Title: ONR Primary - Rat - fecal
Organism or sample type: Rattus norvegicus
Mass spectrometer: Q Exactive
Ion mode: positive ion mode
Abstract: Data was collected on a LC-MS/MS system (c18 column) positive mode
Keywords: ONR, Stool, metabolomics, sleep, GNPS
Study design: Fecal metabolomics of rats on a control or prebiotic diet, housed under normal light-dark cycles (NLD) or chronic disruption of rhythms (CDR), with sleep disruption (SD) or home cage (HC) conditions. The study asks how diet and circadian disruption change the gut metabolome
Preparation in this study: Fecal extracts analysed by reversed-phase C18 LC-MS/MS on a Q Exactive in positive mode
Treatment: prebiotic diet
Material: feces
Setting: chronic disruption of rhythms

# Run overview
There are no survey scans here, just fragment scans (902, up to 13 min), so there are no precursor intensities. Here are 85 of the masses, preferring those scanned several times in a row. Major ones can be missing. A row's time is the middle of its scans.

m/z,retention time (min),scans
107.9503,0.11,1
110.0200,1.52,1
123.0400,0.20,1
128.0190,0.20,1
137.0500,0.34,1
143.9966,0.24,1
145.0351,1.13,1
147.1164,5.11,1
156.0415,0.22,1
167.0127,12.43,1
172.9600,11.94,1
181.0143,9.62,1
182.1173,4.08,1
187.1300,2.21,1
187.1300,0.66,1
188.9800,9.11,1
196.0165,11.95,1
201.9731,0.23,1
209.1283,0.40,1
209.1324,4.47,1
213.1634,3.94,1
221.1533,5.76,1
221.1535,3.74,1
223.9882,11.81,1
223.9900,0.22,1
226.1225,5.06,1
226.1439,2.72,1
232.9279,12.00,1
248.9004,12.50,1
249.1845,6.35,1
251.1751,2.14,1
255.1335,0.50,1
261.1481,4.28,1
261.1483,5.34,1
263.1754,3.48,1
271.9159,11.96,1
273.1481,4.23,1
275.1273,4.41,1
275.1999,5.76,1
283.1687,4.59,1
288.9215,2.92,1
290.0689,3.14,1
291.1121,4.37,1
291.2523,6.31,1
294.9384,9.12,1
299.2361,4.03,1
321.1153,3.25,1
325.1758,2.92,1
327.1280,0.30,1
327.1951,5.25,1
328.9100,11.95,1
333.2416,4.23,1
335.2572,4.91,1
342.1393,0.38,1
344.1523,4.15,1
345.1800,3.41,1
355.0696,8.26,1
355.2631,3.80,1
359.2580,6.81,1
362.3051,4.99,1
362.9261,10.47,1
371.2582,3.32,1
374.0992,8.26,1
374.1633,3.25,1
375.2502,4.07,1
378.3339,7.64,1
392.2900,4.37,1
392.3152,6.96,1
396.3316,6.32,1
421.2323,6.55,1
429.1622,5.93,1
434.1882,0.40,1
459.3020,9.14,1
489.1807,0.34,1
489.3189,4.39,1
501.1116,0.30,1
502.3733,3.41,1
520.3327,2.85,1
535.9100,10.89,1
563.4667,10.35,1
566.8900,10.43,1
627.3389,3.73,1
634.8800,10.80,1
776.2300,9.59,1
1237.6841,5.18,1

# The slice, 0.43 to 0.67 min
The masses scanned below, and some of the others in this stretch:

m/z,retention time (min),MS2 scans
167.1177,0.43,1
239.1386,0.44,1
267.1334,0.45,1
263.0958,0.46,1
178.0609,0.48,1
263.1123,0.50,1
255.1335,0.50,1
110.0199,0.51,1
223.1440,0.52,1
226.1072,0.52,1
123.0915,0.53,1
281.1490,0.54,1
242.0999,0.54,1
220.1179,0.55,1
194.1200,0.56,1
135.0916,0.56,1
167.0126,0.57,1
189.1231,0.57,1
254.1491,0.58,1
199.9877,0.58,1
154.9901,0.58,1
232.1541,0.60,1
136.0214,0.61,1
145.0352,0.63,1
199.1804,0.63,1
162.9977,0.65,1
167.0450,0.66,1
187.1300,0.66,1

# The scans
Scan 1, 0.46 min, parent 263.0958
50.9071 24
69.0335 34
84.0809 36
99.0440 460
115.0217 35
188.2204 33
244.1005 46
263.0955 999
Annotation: Ion formula probably C12H15N4OS+. A better scan would help confirm this.

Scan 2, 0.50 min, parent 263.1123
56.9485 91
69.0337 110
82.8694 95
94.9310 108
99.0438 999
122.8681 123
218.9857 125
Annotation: Ion formula probably C11H19O7+. A better scan would help confirm this.
Assigned peaks:
- 99.0438 C5H7O2+
- 69.0337 C4H5O+

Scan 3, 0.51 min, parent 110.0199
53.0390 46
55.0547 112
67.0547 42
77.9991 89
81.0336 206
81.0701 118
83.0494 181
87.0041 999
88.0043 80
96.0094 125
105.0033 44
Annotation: Likely inorganic or metal-containing ion. A better scan would help confirm this.

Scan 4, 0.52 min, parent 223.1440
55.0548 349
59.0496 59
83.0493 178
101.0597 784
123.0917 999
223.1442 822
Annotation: Ion formula probably C12H19N2O2+.
Assigned peaks:
- 223.1442 precursor
- 123.0917 C7H11N2+
- 101.0597 C5H9O2+
- 83.0493 C5H7O+
- 59.0496 C3H7O+
- 55.0548 C4H7+

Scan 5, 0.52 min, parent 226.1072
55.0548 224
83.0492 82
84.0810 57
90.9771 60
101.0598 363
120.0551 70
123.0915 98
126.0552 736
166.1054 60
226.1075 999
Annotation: Ion formula probably C11H16NO4+.
Chance of each structure for C11H15NO4 [M+H]+:
- 0.35 5-(3-hydroxy-2-methyl-4-oxo-1-pyridinyl)pentanoic acid, Cc1c(O)c(=O)ccn1CCCCC(=O)O
- 0.65 other
Assigned peaks:
- 226.1075 precursor
- 126.0552 C6H8NO2+
- 101.0598 C5H9O2+
- 84.0810 C5H10N+
- 83.0492 C5H7O+
- 55.0548 C4H7+

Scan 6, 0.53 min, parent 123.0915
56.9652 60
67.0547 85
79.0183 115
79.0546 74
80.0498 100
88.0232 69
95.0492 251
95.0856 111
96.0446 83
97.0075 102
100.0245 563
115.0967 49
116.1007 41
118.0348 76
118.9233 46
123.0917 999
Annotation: Ion formula probably C7H11N2+. A better scan would help confirm this.

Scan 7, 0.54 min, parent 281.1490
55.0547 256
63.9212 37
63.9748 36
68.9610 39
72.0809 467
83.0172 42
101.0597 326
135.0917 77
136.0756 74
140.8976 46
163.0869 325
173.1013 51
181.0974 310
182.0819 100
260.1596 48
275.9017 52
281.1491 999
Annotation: Ion formula probably C14H21N2O4+. This ion alone may not settle the call.
Assigned peaks:
- 281.1491 precursor
- 182.0819 C9H12NO3+ (loss of C5H9NO)
- 181.0974 C9H13N2O2+
- 163.0869 C9H11N2O+
- 136.0756 C8H10NO+
- 135.0917 C8H11N2+
- 101.0597 C5H9O2+
- 72.0809 C4H10N+
- 55.0547 C4H7+

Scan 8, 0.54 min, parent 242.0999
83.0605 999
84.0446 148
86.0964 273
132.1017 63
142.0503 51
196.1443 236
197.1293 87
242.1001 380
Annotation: The ion is C9H17NNaO5+.

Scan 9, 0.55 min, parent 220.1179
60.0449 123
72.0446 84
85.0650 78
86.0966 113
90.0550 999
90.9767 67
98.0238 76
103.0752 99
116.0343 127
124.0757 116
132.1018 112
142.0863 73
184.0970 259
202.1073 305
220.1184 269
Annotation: pantothenic acid, C9H17NO5, [M+H]+, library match (level 2). SMILES CC(C)(CO)C(O)C(=O)NCCC(=O)O Isomers are not excluded. Belongs to Organic oxygen compounds > Organooxygen compounds.
Assigned peaks:
- 220.1184 precursor
- 202.1073 C9H16NO4+ (loss of H2O)
- 184.0970 C9H14NO3+ (loss of 2 H2O)
- 142.0863 C7H12NO2+ (loss of C2H6O3)
- 124.0757 C7H10NO+
- 116.0343 C4H6NO3+ (*C(=O)NCCC(=O)O)
- 103.0752 C5H11O2+ (*C(O)C(C)(C)CO)
- 98.0238 C4H4NO2+
- 90.0550 C3H8NO2+
- 86.0966 C5H12N+
- 85.0650 C5H9O+
- 72.0446 C3H6NO+

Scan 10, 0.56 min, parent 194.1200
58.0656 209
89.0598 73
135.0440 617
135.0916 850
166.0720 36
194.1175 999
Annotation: Ion C11H16NO2+, likely [M+H]+ of C11H15NO2; structure open.

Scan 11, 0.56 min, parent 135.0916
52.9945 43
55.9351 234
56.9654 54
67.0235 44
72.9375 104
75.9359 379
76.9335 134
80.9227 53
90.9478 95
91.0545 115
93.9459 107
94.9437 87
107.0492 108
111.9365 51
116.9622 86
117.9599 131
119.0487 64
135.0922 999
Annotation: The ion is C8H11N2+. A better scan would help confirm this.

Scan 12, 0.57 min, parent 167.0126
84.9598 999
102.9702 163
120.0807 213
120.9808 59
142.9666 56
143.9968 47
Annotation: Reads as calcium adduct ion (CaC5H7N2O2+).

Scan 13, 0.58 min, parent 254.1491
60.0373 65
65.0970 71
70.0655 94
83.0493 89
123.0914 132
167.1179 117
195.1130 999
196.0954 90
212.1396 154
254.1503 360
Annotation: Losses from the precursor: C2H2O to 212.1396. Tentative formulas, best first: C12H20N3O3+, score 0.75. If right, neutral C12H19N3O3, [M+H]+. If C12H20N3O3+: fragments: 212.1396 C10H18N3O2+, 195.1130 C10H15N2O2+, 167.1179 C9H15N2O+, 123.0914 C7H11N2+, 83.0493 C5H7O+, 70.0655 C4H8N+.

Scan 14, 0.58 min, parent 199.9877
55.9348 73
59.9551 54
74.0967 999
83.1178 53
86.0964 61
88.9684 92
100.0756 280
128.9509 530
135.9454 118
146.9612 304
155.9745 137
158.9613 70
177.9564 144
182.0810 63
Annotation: Likely inorganic or metal-containing ion.

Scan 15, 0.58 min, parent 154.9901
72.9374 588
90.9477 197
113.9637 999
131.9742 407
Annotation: Likely inorganic or metal-containing ion.

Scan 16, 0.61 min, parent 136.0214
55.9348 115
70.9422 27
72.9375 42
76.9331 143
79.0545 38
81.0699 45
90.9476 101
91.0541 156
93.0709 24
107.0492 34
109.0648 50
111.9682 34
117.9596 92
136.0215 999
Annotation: Likely inorganic or metal-containing ion.

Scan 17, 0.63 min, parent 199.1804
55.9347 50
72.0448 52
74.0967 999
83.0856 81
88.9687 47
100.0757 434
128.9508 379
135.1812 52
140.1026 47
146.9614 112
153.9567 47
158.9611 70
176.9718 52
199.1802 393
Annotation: Ion C11H23N2O+, likely [M+H]+ of C11H22N2O; structure open. Class: Organic carbonic acids and derivatives. A better scan would help confirm this.
Chance of each structure for C11H22N2O [M+H]+:
- 0.16 3-cyclohexyl-1,1-diethylurea, CCN(CC)C(=O)NC1CCCCC1
- 0.84 other
Assigned peaks:
- 199.1802 precursor
- 100.0757 C5H10NO+ (loss of C6H13N)
- 83.0856 C6H11+
- 74.0967 C4H12N+
- 72.0448 C3H6NO+

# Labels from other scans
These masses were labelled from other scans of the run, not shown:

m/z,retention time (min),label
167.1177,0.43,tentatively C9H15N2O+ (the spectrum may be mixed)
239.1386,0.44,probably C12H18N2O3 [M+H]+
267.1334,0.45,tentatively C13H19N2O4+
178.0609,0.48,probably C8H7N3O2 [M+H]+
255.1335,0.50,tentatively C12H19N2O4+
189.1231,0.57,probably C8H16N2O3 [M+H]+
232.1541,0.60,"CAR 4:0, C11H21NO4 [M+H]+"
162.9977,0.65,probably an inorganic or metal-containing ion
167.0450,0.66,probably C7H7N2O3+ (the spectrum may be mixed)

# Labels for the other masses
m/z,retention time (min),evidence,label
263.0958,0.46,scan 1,tentatively C12H15N4OS+
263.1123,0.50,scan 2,tentatively C11H19O7+
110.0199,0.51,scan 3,probably an inorganic or metal-containing ion
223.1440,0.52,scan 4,tentatively C12H19N2O2+
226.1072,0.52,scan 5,tentatively C11H16NO4+
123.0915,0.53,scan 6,tentatively C7H11N2+
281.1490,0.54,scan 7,tentatively C14H21N2O4+
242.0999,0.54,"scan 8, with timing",probably [M+Na]+ of the molecule that gives 220.1179 (putatively pantothenic acid)
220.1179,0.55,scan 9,"putatively pantothenic acid, C9H17NO5 [M+H]+"
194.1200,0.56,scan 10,probably C11H15NO2 [M+H]+
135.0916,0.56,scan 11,probably C8H11N2+
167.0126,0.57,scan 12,probably a calcium adduct ion
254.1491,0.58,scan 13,unassigned
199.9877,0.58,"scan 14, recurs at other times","probably an inorganic or metal-containing ion (perhaps background, or a peak's tail)"
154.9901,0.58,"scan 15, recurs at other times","probably an inorganic or metal-containing ion (perhaps background, or a peak's tail)"
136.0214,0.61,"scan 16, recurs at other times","probably an inorganic or metal-containing ion (perhaps background, or a peak's tail)"
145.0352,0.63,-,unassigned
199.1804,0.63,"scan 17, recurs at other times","probably C11H22N2O [M+H]+ (perhaps background, or a peak's tail)"
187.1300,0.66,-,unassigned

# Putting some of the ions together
- At 0.55 min, 2 masses probably come from one molecule, putatively pantothenic acid (C9H17NO5): 220.1179 [M+H]+ and 242.0999 [M+Na]+.